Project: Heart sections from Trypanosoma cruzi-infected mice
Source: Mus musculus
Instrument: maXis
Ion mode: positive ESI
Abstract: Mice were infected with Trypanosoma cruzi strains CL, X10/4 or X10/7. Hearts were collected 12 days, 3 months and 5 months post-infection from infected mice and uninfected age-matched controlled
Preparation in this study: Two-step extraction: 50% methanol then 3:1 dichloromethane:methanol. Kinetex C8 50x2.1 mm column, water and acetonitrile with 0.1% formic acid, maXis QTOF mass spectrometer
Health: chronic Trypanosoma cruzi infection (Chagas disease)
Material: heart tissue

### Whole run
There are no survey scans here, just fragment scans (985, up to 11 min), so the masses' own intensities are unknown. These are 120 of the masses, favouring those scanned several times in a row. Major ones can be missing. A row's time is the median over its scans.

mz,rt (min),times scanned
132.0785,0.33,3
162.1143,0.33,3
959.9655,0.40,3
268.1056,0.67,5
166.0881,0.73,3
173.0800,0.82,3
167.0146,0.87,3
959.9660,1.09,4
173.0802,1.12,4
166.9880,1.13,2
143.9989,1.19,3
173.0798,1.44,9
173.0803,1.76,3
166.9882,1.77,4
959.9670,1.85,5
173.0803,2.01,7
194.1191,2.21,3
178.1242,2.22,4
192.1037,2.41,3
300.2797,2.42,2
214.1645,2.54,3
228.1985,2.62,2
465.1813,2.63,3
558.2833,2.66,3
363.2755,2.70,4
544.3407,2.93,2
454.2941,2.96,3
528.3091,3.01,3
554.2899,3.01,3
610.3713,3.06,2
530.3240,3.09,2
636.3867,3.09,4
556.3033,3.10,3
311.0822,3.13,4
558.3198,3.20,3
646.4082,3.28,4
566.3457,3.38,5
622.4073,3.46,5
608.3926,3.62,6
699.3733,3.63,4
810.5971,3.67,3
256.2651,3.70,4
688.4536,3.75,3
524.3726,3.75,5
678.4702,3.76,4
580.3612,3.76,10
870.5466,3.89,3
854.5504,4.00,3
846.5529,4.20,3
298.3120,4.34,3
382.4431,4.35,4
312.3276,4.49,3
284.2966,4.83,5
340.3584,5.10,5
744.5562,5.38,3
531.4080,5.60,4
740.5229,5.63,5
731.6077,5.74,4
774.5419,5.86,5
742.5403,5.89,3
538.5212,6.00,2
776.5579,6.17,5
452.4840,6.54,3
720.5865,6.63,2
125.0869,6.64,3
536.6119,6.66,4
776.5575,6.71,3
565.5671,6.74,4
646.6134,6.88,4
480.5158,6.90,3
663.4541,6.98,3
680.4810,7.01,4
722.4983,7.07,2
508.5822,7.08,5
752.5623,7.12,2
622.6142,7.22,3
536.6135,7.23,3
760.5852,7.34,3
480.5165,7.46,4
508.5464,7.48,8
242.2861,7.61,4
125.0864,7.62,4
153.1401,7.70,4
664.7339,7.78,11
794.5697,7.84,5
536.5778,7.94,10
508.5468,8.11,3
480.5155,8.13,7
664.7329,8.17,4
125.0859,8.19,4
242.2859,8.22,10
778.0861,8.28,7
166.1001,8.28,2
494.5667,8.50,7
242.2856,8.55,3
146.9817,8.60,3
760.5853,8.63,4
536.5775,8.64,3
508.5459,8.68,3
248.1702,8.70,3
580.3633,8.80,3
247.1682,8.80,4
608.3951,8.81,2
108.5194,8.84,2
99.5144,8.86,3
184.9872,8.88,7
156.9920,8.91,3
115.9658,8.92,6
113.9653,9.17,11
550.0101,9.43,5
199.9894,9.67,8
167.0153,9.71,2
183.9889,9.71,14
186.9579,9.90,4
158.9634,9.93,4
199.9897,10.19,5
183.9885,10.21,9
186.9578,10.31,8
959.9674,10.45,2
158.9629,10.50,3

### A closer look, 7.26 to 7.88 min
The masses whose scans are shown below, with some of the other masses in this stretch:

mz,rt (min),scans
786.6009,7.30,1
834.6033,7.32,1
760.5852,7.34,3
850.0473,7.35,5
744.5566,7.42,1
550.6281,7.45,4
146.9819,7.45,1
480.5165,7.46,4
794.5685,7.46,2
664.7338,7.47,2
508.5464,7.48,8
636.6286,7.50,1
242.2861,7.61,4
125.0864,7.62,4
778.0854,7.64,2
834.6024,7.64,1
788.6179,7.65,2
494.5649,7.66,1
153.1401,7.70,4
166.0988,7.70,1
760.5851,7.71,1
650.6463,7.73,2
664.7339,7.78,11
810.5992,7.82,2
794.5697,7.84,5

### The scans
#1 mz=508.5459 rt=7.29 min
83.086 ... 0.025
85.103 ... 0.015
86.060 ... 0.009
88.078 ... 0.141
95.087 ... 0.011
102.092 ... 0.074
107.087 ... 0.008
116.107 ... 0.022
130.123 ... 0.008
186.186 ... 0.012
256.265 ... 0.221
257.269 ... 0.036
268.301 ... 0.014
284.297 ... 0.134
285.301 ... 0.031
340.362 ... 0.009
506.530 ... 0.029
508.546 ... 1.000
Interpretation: Tentatively N-octadecylhexadecanamide, CCCCCCCCCCCCCCCCCCNC(=O)CCCCCCCCCCCCCCC or a related isomer (C34H69NO, [M+H]+). Likely class: Fatty Acyls.
Fragment ions:
508.546: precursor
284.297: C18H38NO+
268.301: C18H38N+
256.265: C16H34NO+
186.186: C11H24NO+
116.107: C6H14NO+
102.092: C5H12NO+
95.087: C7H11+
86.060: C4H8NO+
85.103: C6H13+
83.086: C6H11+

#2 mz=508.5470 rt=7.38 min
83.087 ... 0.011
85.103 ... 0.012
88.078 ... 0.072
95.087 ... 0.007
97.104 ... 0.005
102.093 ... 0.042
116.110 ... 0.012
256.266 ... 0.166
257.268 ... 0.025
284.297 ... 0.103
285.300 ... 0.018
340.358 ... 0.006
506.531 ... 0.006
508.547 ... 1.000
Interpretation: Tentatively N-octadecylhexadecanamide, CCCCCCCCCCCCCCCCCCNC(=O)CCCCCCCCCCCCCCC or a related isomer (C34H69NO, [M+H]+). Likely class: Fatty Acyls.
Fragment ions:
508.547: precursor
284.297: C18H38NO+
256.266: C16H34NO+
95.087: C7H11+
85.103: C6H13+

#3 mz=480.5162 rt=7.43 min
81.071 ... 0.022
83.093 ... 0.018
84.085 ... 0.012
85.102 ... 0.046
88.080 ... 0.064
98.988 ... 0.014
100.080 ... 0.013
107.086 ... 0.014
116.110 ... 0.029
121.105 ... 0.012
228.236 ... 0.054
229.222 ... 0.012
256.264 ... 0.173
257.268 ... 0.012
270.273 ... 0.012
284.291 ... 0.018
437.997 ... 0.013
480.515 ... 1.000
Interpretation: Likely formula C32H65NO ([M+H]+, ion C32H66NO+).
Fragment ions:
480.515: precursor
256.264: C16H34NO+
107.086: C8H11+
85.102: C6H13+
81.071: C6H9+
Chance of each structure for C32H65NO [M+H]+:
N-hexadecylhexadecanamide, CCCCCCCCCCCCCCCCNC(=O)CCCCCCCCCCCCCCC, p=0.39
N-octadecyltetradecanamide, CCCCCCCCCCCCCCCCCCNC(=O)CCCCCCCCCCCCC, p=0.09
something else, p=0.52

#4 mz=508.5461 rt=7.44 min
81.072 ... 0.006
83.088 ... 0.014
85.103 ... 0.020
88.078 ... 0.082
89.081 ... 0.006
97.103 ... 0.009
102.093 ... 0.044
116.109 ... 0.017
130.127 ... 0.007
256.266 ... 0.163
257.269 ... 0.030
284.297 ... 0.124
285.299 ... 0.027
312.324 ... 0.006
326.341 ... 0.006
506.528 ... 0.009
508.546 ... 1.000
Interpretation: Tentatively N-octadecylhexadecanamide, CCCCCCCCCCCCCCCCCCNC(=O)CCCCCCCCCCCCCCC or a related isomer (C34H69NO, [M+H]+). Likely class: Fatty Acyls.
Fragment ions:
508.546: precursor
284.297: C18H38NO+
256.266: C16H34NO+
102.093: C5H12NO+
97.103: C7H13+
85.103: C6H13+

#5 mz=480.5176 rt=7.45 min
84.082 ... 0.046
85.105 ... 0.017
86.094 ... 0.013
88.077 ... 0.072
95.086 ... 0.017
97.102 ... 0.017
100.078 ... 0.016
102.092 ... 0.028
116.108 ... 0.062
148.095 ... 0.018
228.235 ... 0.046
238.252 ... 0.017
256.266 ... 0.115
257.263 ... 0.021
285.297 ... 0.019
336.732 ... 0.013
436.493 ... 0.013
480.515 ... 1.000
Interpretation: Likely formula C32H65NO ([M+H]+, ion C32H66NO+). This scan alone may not settle the call.
Fragment ions:
480.515: precursor
436.493: C30H62N+ (C2H4O lost)
256.266: C16H34NO+
238.252: C16H32N+
228.235: C14H30NO+
116.108: C6H14NO+
102.092: C5H12NO+
97.102: C7H13+
95.086: C7H11+
88.077: C4H10NO+
84.082: C5H10N+
Chance of each structure for C32H65NO [M+H]+:
N-hexadecylhexadecanamide, CCCCCCCCCCCCCCCCNC(=O)CCCCCCCCCCCCCCC, p=0.28
N-octadecyltetradecanamide, CCCCCCCCCCCCCCCCCCNC(=O)CCCCCCCCCCCCC, p=0.18
something else, p=0.54

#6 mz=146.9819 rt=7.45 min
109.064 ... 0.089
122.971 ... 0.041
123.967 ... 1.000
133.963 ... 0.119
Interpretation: Reads as inorganic or metal-containing ion.

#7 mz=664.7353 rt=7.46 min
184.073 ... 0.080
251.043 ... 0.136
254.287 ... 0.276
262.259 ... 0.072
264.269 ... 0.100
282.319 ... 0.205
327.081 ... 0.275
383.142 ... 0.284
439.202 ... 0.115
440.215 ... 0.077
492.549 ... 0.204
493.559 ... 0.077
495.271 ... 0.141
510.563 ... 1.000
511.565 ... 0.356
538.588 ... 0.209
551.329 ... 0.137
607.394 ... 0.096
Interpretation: Unassigned.

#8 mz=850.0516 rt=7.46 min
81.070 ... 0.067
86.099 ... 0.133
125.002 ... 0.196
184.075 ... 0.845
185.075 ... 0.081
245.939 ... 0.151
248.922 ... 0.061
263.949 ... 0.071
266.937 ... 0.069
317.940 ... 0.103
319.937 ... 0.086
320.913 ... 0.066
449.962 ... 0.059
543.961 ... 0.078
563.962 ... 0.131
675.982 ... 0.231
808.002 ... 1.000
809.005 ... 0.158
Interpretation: Precursor loses C3H6 to 808.002. By mass alone: 81.070 C6H9+.

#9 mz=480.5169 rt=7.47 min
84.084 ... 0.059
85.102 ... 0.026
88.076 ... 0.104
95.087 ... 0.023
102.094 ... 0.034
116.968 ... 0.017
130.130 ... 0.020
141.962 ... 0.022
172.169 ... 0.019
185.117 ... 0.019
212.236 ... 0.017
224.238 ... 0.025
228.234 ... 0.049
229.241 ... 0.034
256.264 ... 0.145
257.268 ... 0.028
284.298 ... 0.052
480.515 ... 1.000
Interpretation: Likely formula C32H65NO ([M+H]+, ion C32H66NO+). Likely class: Fatty Acyls. This scan alone may not settle the call.
Fragment ions:
480.515: precursor
284.298: C18H38NO+ (C14H28 lost)
256.264: C16H34NO+
228.234: C14H30NO+
224.238: C15H30N+
212.236: C14H30N+
172.169: C10H22NO+
95.087: C7H11+
88.076: C4H10NO+
85.102: C6H13+

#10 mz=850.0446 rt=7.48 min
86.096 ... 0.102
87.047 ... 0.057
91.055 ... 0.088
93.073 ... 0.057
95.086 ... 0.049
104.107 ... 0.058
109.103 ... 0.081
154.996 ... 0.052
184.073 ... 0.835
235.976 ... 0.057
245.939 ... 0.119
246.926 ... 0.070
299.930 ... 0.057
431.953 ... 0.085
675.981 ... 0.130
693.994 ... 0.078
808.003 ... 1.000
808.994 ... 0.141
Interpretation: Precursor loses C3H6 to 808.003. By mass alone: 109.103 C8H13+, 104.107 C5H14NO+, 91.055 C7H7+, 86.096 C5H12N+.

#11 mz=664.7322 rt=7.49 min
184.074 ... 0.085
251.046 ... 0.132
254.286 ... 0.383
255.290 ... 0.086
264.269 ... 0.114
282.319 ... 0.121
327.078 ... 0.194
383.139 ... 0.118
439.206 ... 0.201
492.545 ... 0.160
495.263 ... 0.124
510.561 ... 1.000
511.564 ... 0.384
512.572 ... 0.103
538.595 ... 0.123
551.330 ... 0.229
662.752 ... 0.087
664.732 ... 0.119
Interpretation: Not annotated.

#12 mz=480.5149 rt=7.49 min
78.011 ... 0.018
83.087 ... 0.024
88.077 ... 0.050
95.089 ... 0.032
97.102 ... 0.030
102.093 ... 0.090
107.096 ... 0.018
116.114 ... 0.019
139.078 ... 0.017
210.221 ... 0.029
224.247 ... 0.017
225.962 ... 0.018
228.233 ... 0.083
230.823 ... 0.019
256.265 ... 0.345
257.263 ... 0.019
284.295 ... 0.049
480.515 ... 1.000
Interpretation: Likely formula C32H65NO ([M+H]+, ion C32H66NO+). Likely class: Fatty Acyls.
Fragment ions:
480.515: precursor
284.295: C18H38NO+ (C14H28 lost)
256.265: C16H34NO+
228.233: C14H30NO+
210.221: C14H28N+
102.093: C5H12NO+
97.102: C7H13+
88.077: C4H10NO+
83.087: C6H11+

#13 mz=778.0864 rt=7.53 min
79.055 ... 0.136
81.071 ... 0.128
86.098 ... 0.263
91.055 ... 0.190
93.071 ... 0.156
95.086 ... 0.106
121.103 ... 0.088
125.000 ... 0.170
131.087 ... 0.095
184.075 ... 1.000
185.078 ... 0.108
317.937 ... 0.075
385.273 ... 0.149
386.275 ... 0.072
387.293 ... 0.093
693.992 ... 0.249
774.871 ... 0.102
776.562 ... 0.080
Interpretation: By mass alone: 131.087 C10H11+, 121.103 C9H13+, 95.086 C7H11+, 93.071 C7H9+, 91.055 C7H7+, 86.098 C5H12N+, 81.071 C6H9+, 79.055 C6H7+. Possible markers: 91.055 (benzyl or tropylium).

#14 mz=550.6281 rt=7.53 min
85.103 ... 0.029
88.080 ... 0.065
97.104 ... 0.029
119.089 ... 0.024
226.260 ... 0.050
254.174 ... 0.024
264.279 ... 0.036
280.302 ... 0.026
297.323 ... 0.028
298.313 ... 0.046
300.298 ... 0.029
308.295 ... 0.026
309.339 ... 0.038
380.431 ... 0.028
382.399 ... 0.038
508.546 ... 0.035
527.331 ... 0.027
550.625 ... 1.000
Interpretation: Best ion formula, uncertain: C38H80N+.

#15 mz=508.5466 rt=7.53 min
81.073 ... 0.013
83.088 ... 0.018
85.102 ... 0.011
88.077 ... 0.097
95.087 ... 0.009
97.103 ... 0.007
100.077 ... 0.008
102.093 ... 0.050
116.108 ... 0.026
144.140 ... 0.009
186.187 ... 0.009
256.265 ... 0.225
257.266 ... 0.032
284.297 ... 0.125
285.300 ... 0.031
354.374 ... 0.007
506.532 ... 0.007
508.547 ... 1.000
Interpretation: Tentatively N-octadecylhexadecanamide, CCCCCCCCCCCCCCCCCCNC(=O)CCCCCCCCCCCCCCC or a related isomer (C34H69NO, [M+H]+). Likely class: Fatty Acyls.
Fragment ions:
508.547: precursor
284.297: C18H38NO+
256.265: C16H34NO+
186.187: C11H24NO+
144.140: C8H18NO+
116.108: C6H14NO+
102.093: C5H12NO+
95.087: C7H11+
88.077: C4H10NO+
85.102: C6H13+

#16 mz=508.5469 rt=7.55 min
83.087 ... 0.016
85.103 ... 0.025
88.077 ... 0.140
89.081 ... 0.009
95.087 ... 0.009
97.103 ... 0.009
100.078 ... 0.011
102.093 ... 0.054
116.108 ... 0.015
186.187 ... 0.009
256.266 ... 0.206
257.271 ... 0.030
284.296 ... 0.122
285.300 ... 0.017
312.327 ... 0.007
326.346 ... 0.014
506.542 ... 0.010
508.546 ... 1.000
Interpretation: Tentatively N-octadecylhexadecanamide, CCCCCCCCCCCCCCCCCCNC(=O)CCCCCCCCCCCCCCC or a related isomer (C34H69NO, [M+H]+). Likely class: Fatty Acyls.
Fragment ions:
326.346: C21H44NO+ (C13H26 lost)
284.296: C18H38NO+
256.266: C16H34NO+
186.187: C11H24NO+
116.108: C6H14NO+
102.093: C5H12NO+
97.103: C7H13+
95.087: C7H11+
88.077: C4H10NO+

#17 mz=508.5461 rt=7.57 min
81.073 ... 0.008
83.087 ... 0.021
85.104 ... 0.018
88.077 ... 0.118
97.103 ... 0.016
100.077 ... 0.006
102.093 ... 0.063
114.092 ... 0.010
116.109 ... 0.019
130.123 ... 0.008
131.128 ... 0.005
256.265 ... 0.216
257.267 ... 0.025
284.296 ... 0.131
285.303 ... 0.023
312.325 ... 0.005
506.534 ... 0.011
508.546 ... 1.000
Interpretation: Tentatively N-octadecylhexadecanamide, CCCCCCCCCCCCCCCCCCNC(=O)CCCCCCCCCCCCCCC or a related isomer (C34H69NO, [M+H]+). Likely class: Fatty Acyls.
Fragment ions:
508.546: precursor
284.296: C18H38NO+
256.265: C16H34NO+
116.109: C6H14NO+
114.092: C6H12NO+
102.093: C5H12NO+
88.077: C4H10NO+
83.087: C6H11+

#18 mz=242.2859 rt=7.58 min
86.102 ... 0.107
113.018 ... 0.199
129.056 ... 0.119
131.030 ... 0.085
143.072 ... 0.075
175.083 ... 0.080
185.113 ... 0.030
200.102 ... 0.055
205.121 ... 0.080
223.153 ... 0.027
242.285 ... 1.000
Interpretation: Best ion formula, uncertain: C16H36N+. This scan alone may not settle the call.

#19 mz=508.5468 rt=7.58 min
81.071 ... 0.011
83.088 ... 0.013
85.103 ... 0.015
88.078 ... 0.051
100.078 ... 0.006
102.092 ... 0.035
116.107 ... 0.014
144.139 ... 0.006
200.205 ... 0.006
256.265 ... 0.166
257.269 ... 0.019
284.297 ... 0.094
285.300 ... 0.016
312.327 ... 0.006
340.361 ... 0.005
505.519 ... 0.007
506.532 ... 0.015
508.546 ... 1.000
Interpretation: Tentatively N-octadecylhexadecanamide, CCCCCCCCCCCCCCCCCCNC(=O)CCCCCCCCCCCCCCC or a related isomer (C34H69NO, [M+H]+). Likely class: Fatty Acyls.
Fragment ions:
508.546: precursor
284.297: C18H38NO+
256.265: C16H34NO+
116.107: C6H14NO+
102.092: C5H12NO+
88.078: C4H10NO+
81.071: C6H9+

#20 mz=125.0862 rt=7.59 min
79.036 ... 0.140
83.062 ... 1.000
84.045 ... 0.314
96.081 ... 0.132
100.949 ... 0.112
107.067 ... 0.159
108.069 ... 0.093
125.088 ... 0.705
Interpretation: By mass alone: 84.045 C4H6NO+. Possible markers: 84.045 (glutamate or glutamine fragment).

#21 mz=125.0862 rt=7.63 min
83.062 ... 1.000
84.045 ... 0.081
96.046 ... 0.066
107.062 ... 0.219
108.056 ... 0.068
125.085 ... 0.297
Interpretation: By mass alone: 96.046 C5H6NO+.

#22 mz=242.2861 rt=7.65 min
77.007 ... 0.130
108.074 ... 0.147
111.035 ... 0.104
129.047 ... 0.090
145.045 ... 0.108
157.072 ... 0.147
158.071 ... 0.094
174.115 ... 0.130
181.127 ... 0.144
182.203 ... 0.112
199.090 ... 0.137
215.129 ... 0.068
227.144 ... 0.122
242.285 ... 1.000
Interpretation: Best ion formula, uncertain: C16H36N+. This scan alone may not settle the call.

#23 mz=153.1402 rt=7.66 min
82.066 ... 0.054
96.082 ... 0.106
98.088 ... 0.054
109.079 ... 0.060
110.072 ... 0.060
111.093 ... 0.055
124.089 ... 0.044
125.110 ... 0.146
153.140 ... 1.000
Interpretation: Ion formula C9H17N2+; adduct and structure open. This scan alone may not settle the call.

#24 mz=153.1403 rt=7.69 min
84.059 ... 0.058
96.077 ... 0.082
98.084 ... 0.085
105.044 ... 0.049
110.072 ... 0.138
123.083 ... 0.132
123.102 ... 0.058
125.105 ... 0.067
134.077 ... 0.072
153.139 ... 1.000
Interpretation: Ion formula C9H17N2+; adduct and structure open. This scan alone may not settle the call.

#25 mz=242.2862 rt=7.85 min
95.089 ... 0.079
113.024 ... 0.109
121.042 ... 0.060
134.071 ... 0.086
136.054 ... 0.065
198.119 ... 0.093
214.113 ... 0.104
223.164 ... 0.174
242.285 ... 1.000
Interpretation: Best ion formula, uncertain: C16H36N+. This scan alone may not settle the call.

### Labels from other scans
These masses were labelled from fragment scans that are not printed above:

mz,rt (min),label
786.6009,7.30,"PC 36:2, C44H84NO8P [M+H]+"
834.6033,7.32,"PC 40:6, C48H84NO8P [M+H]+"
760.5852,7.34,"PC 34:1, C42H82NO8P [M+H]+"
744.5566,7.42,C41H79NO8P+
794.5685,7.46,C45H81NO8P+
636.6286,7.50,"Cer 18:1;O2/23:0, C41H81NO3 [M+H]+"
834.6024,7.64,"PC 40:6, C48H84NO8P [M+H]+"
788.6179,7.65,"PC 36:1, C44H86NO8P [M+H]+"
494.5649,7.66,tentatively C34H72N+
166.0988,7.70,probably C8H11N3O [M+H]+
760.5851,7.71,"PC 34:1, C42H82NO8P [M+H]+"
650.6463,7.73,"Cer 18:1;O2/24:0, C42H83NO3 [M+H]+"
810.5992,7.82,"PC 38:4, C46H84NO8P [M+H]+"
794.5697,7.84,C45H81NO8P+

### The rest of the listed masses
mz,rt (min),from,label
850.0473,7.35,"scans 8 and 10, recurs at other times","not assigned (perhaps background, or a peak's tail)"
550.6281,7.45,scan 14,tentatively C38H80N+
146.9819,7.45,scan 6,probably an inorganic or metal-containing ion
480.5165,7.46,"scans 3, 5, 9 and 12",probably C32H65NO [M+H]+
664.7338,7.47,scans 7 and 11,not assigned
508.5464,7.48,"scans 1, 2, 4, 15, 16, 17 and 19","tentatively N-octadecylhexadecanamide or an isomer, C34H69NO [M+H]+"
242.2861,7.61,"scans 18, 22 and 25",tentatively C16H36N+
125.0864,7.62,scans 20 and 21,not assigned
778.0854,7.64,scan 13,not assigned
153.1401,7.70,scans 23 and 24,probably C9H17N2+
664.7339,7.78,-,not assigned